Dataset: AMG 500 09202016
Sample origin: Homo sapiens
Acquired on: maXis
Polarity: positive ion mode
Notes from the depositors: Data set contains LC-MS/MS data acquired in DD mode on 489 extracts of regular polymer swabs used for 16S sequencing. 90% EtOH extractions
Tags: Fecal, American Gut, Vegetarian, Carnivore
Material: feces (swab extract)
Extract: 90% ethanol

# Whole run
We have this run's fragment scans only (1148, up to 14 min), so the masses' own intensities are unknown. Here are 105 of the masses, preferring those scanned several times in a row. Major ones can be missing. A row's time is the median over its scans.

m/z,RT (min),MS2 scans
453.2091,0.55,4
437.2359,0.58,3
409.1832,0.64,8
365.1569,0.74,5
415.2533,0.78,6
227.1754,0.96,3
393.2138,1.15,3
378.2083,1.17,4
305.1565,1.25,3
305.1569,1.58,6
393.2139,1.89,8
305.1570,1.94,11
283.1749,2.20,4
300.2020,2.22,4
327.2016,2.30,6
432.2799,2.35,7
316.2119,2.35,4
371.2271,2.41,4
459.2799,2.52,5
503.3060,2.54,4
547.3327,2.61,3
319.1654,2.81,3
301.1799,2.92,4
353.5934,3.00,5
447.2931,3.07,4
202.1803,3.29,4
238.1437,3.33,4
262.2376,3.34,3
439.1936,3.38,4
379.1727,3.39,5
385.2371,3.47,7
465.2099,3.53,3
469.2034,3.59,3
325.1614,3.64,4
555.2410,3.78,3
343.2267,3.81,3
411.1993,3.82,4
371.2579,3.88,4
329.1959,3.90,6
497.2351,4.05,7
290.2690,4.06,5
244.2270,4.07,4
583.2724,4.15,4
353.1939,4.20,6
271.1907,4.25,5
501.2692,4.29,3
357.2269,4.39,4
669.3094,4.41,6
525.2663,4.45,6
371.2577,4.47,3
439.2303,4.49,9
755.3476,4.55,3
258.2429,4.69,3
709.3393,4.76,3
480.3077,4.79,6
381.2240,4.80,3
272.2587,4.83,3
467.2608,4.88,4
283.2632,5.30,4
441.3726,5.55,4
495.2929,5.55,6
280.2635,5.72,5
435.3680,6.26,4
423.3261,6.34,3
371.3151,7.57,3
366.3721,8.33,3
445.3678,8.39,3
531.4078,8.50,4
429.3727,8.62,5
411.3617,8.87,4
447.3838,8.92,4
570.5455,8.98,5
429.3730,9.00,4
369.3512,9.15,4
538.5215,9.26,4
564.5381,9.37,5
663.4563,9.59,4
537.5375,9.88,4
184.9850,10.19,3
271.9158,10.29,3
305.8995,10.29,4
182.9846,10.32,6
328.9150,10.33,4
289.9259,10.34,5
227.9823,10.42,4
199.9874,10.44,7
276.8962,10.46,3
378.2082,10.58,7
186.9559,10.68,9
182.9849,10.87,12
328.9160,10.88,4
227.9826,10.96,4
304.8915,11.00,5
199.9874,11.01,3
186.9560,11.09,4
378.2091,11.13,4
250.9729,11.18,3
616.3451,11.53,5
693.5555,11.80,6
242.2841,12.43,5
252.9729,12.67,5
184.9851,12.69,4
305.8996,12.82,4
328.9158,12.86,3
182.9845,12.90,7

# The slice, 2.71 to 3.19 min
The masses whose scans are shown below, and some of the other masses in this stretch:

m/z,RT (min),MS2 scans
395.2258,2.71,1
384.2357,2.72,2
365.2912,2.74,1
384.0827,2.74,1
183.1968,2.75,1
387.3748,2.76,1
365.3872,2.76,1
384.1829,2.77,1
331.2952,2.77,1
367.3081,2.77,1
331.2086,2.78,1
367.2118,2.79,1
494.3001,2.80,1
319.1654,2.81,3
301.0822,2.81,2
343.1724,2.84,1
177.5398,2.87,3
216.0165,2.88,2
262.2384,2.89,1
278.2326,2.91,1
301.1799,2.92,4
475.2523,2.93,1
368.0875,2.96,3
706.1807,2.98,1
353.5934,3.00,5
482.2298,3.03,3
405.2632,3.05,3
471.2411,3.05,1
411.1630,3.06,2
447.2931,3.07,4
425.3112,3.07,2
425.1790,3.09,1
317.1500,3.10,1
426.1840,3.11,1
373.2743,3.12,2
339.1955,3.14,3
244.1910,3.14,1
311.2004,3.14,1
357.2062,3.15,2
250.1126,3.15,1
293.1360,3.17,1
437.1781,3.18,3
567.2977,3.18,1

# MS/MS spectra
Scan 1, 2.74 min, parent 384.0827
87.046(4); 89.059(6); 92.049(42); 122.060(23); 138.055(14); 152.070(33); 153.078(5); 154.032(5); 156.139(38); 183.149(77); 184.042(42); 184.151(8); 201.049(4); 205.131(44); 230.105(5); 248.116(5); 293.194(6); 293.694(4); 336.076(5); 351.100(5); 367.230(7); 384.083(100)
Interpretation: Composition C16H16F2N3O4S+; not identified further.

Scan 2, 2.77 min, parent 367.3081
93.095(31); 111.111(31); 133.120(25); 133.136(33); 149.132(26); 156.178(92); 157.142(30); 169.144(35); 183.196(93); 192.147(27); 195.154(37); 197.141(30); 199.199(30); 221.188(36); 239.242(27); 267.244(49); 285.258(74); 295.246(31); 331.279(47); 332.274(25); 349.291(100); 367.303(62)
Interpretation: Fragments with one fitting formula: 149.132 C11H17+. Formula: undetermined. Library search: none.

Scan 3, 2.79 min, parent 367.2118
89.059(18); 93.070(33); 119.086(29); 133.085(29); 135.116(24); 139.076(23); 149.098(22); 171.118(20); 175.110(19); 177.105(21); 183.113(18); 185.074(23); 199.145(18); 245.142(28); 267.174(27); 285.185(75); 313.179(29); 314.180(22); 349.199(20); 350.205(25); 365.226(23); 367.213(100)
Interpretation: Losses from the precursor: H2O to 349.199, 3 H2O to 313.179. Fragments with one fitting formula: 135.116 C10H15+, 119.086 C9H11+, 93.070 C7H9+, 89.059 C4H9O2+. Formula: undetermined. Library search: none.

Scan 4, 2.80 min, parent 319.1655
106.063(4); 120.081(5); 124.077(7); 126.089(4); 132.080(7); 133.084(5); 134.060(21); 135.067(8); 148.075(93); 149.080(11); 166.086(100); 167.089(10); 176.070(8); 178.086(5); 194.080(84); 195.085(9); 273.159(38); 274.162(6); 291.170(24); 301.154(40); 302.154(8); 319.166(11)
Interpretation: Likely formula C17H22N2O4 ([M+H]+, ion C17H23N2O4+).
Assigned peaks:
m/z 319.166 C17H23N2O4+ (precursor)
m/z 301.154 C17H21N2O3+ loss of H2O
m/z 291.170 C16H23N2O3+ loss of CO
m/z 273.159 C16H21N2O2+ loss of CH2O2
m/z 194.080 C10H12NO3+ loss of C7H11NO
m/z 178.086 C10H12NO2+ loss of C7H11NO2
m/z 176.070 C10H10NO2+ loss of C7H13NO2
m/z 166.086 C9H12NO2+ loss of C8H11NO2
m/z 148.075 C9H10NO+ loss of C8H13NO3
m/z 134.060 C8H8NO+ loss of C9H15NO3
m/z 132.080 C9H10N+ loss of C8H13NO4
m/z 120.081 C8H10N+ loss of C9H13NO4

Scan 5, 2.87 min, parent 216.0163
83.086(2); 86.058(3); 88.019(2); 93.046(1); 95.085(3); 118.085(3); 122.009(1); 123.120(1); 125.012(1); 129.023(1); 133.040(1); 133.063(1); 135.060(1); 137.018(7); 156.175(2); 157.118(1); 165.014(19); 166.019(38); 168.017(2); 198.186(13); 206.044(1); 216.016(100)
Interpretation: Formula: undetermined. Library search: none.

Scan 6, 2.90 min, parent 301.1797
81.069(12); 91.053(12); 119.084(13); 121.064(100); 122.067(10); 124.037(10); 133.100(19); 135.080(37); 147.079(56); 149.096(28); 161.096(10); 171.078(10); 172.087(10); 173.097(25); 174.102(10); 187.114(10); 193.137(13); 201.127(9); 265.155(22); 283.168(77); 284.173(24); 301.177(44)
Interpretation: Likely formula C19H24O3 ([M+H]+, ion C19H25O3+).
Assigned peaks:
m/z 301.177 C19H25O3+ (precursor)
m/z 283.168 C19H23O2+ loss of H2O
m/z 201.127 C14H17O+ loss of C5H8O2
m/z 172.087 C12H12O+•
m/z 161.096 C11H13O+ loss of C8H12O2
m/z 149.096 C10H13O+ loss of C9H12O2
m/z 147.079 C10H11O+ loss of C9H14O2
m/z 135.080 C9H11O+ loss of C10H14O2
m/z 133.100 C10H13+ loss of C9H12O3
m/z 121.064 C8H9O+ loss of C11H16O2
m/z 119.084 C9H11+ loss of C10H14O3
m/z 81.069 C6H9+
Possible structures for C19H24O3 [M+H]+ (probability):
CC12C=CC(=O)C=C1CCC1C2C(O)CC2(C)C(=O)CCC12 14%
CC12C=CC(=O)CC1=CC(O)C1C2CCC2(C)C(=O)CCC12 4%
CC12C=CC(=O)C=C1CCC1C2CC(O)C2(C)C(=O)CCC12 3%
14-Hydroxyandrosta-1,4-diene-3,17-dione, CC12C=CC(=O)C=C1CCC1C2CCC2(C)C(=O)CCC12O 3%
something else 76%

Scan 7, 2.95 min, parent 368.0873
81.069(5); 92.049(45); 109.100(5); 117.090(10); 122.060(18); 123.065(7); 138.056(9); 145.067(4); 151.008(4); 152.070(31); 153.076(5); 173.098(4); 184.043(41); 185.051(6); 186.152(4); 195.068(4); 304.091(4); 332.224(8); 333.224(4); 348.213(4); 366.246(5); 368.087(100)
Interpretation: [M+H]+ of C16H15F2N3O3S, probably Pantoprazole sulfide, COc1ccnc(CSc2nc3ccc(OC(F)F)cc3[nH]2)c1OC.
Assigned peaks:
m/z 368.087 C16H16F2N3O3S+ (precursor)
m/z 185.051 C8H7F2N2O+ (piece *c1nc2ccc(OC(F)F)cc2[nH]1)
m/z 145.067 C7H13OS+
m/z 138.056 C4H9FNO3+
m/z 117.090 C6H13O2+
m/z 109.100 C8H13+
m/z 92.049 C6H6N+
m/z 81.069 C6H9+
Possible structures for C16H15F2N3O3S [M+H]+ (probability):
Pantoprazole sulfide, COc1ccnc(CSc2nc3ccc(OC(F)F)cc3[nH]2)c1OC 83%
something else 17%

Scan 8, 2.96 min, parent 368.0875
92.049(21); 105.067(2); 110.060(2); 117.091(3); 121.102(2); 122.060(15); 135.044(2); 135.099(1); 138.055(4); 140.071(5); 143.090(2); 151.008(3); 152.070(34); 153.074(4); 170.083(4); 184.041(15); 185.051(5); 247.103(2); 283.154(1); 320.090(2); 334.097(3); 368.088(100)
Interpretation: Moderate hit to Pantoprazole sulfide, COc1ccnc(CSc2nc3cc(OC(F)F)ccc3[nH]2)c1OC; C16H15F2N3O3S as [M+H]+. The formula is firmer than the structure.
Assigned peaks:
m/z 368.088 C16H16F2N3O3S+ (precursor)
m/z 334.097 C16H14F2N3O3+ loss of H2S
m/z 184.041 C8H10NO2S+ loss of C8H6F2N2O
m/z 92.049 C6H6N+

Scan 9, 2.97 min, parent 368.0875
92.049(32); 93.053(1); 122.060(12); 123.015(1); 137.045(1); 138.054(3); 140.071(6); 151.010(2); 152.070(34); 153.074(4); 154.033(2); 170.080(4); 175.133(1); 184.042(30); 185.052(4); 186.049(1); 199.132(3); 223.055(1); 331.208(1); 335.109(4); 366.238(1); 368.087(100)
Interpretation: Level 3: C16H15F2N3O3S | [M+H]+ | Pantoprazole sulfide or isomer | n1c(SCc2nccc(OC)c2OC)[nH]c2ccc(OC(F)F)cc12.
Assigned peaks:
m/z 368.087 C16H16F2N3O3S+ (precursor)
m/z 185.052 C8H7F2N2O+ loss of C8H9NO2S
m/z 154.033 C4H9FNO2S+
m/z 152.070 C8H10NO2+
m/z 138.054 C7H8NO2+
m/z 122.060 C7H8NO+
m/z 92.049 C6H6N+

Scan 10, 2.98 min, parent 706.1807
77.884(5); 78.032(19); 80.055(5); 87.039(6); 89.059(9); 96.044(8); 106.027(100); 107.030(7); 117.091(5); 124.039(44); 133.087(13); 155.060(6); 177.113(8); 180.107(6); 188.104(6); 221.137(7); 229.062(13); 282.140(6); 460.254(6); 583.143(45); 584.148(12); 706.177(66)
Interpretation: Ion formula probably C36H28N5O11+.
Assigned peaks:
m/z 706.177 C36H28N5O11+ (precursor)
m/z 583.143 C30H23N4O9+ loss of C6H5NO2
m/z 177.113 C9H13N4+
m/z 155.060 C10H7N2+
m/z 124.039 C6H6NO2+
m/z 117.091 C6H13O2+
m/z 106.027 C4H2N4+•
m/z 96.044 C5H6NO+
m/z 89.059 C4H9O2+
Possible structures for C36H27N5O11 [M+H]+ (probability):
O=C(OCC1OC(OC(=O)c2cccnc2)C(OC(=O)c2cccnc2)C(OC(=O)c2cccnc2)C1OC(=O)c1cccnc1)c1cccnc1 (in silico) 9%
O=C(OC1C(O)C(OC(=O)c2cccnc2)C(OC(=O)c2cccnc2)C(OC(=O)c2cccnc2)C1OC(=O)c1cccnc1)c1cccnc1 8%
O=CC(OC(=O)c1cccnc1)C(OC(=O)c1cccnc1)C(OC(=O)c1cccnc1)C(COC(=O)c1cccnc1)OC(=O)c1cccnc1 6%
something else 77%

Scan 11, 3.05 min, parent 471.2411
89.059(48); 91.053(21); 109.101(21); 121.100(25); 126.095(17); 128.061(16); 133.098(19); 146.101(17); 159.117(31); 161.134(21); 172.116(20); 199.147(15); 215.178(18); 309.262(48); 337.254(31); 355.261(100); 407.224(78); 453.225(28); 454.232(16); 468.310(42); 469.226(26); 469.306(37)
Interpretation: Likely formula C24H38O7S ([M+H]+, ion C24H39O7S+).

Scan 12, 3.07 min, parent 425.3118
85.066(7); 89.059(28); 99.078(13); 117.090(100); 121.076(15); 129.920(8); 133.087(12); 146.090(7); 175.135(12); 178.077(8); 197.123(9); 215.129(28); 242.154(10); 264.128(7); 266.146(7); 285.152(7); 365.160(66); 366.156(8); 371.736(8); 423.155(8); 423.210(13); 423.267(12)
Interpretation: [M+H]+ of C21H44O8, probably PPG (7), CC(O)COC(C)COC(C)COC(C)COC(C)COC(C)COC(C)CO.

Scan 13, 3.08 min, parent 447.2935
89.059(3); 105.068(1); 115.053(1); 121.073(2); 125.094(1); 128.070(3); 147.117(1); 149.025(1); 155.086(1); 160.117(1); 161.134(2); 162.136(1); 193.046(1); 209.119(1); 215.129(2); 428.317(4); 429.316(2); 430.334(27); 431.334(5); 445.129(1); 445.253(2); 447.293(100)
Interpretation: Appears at about the same time as scan 12, and together they fit one molecule, C21H44O8, as [M+H]+ there and [M+Na]+ here. That would make the ion C21H44NaO8+.

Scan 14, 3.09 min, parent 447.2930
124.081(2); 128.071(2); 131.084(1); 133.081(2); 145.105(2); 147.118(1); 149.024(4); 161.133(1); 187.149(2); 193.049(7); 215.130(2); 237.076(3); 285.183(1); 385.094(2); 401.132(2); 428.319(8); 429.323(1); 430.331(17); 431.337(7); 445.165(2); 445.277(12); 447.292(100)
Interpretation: Appears at about the same time as scan 12, and the two masses fit one molecule, C21H44O8, as [M+H]+ there and [M+Na]+ here. So this ion is probably C21H44NaO8+.

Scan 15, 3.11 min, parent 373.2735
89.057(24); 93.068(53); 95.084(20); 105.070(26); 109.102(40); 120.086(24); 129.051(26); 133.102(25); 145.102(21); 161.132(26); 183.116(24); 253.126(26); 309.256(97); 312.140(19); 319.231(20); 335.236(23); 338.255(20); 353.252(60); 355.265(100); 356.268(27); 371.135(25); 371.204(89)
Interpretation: Composition C24H37O3+; not identified further. Much of the strong signal is not assigned to this ion.

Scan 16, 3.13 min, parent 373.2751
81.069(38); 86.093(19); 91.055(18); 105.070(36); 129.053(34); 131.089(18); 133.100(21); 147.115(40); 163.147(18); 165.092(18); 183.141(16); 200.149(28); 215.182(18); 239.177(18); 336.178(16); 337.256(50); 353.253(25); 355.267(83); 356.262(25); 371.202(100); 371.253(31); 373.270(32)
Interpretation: Composition C24H37O3+; not identified further. This scan alone may not settle the call.

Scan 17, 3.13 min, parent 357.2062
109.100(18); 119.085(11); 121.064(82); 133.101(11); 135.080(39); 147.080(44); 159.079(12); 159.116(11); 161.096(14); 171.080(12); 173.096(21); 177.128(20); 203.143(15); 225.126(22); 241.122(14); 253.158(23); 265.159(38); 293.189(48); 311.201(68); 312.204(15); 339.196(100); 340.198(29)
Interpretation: Composition C22H29O4+; not identified further.
Assigned peaks:
m/z 339.196 C22H27O3+ loss of H2O
m/z 311.201 C21H27O2+ loss of CH2O2
m/z 293.189 C21H25O+ loss of CH2O2 + H2O
m/z 265.159 C19H21O+ loss of C3H8O3
m/z 253.158 C18H21O+ loss of C4H8O3
m/z 241.122 C16H17O2+ loss of C6H12O2
m/z 225.126 C16H17O+ loss of C6H12O3
m/z 203.143 C14H19O+ loss of C8H10O3
m/z 173.096 C12H13O+ loss of C10H16O3
m/z 171.080 C12H11O+ loss of C10H18O3
m/z 161.096 C11H13O+ loss of C11H16O3
m/z 159.116 C12H15+ loss of C10H14O4
m/z 159.079 C11H11O+ loss of C11H18O3
m/z 147.080 C10H11O+
m/z 135.080 C9H11O+
m/z 133.101 C10H13+
m/z 121.064 C8H9O+
m/z 119.085 C9H11+
m/z 109.100 C8H13+

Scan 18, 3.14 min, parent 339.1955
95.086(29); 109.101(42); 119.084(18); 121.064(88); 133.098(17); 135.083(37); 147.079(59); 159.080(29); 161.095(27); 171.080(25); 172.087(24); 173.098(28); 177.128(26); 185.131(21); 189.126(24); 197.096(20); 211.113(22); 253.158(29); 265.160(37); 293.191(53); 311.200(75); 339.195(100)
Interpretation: Composition C22H27O3+; not identified further. Class: Steroids and steroid derivatives.
Assigned peaks:
m/z 339.195 C22H27O3+ (precursor)
m/z 311.200 C21H27O2+ loss of CO
m/z 253.158 C18H21O+ loss of C4H6O2
m/z 197.096 C14H13O+ loss of C8H14O2
m/z 189.126 C13H17O+ loss of C9H10O2
m/z 185.131 C14H17+ loss of C8H10O3
m/z 172.087 C12H12O+•
m/z 171.080 C12H11O+ loss of C10H16O2
m/z 161.095 C11H13O+ loss of C11H14O2
m/z 159.080 C11H11O+ loss of C11H16O2
m/z 147.079 C10H11O+ loss of C12H16O2
m/z 121.064 C8H9O+
m/z 109.101 C8H13+

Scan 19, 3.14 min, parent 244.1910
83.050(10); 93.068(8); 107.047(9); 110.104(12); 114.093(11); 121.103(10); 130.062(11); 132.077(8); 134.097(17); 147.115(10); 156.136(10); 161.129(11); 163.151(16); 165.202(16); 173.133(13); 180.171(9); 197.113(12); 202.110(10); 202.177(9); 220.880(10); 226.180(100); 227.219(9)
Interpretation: Composition C13H26NO3+; not identified further.

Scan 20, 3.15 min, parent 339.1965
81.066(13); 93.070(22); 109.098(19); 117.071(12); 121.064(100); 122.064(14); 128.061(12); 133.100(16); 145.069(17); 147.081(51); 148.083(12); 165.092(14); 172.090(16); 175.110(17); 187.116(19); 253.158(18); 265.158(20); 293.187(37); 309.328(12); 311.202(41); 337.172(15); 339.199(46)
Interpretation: Ion formula probably C22H27O3+.

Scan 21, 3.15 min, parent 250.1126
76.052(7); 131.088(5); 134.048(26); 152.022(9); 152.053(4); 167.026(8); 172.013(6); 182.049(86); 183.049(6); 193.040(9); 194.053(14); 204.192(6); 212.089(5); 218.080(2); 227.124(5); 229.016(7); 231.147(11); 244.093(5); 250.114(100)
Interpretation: Losses from the precursor: C5H8 to 182.049. Formula: undetermined. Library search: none.

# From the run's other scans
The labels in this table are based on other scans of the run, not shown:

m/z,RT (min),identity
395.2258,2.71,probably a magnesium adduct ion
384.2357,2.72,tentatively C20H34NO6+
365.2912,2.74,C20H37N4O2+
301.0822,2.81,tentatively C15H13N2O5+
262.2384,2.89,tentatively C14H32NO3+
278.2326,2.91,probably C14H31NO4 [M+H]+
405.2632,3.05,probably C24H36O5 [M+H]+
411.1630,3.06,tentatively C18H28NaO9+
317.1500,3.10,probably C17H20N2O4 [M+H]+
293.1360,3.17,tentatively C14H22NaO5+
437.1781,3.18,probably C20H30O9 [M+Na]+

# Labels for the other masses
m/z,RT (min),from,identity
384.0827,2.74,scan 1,probably C16H16F2N3O4S+
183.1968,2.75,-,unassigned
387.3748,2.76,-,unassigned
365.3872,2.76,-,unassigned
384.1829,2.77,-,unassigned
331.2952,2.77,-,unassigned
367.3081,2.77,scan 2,unassigned
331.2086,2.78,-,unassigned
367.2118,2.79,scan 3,unassigned
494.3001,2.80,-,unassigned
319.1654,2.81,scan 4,probably C17H22N2O4 [M+H]+
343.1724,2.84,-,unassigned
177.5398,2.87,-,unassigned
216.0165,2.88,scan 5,unassigned
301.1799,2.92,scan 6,probably C19H24O3 [M+H]+
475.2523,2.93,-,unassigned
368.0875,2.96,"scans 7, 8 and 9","likely Pantoprazole sulfide, C16H15F2N3O3S [M+H]+"
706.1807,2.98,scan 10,tentatively C36H28N5O11+
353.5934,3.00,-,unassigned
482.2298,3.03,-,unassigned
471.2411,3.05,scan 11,probably C24H38O7S [M+H]+
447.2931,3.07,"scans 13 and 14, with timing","probably [M+Na]+ of the molecule that gives 425.3112 (likely PPG (7)), usually a lab contaminant"
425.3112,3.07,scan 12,"likely PPG (7), C21H44O8 [M+H]+, usually a lab contaminant"
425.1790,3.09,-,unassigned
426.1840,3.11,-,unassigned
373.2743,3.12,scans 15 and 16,probably C24H37O3+ (the spectrum may be mixed)
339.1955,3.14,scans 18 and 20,C22H27O3+
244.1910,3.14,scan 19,probably C13H26NO3+
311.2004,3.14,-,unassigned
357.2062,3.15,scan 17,C22H29O4+
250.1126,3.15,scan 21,unassigned
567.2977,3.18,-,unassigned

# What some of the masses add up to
- At 3.07 min, 2 masses probably come from one molecule, likely PPG (7) (C21H44O8), usually a lab contaminant: 425.3112 [M+H]+ and 447.2931 [M+Na]+.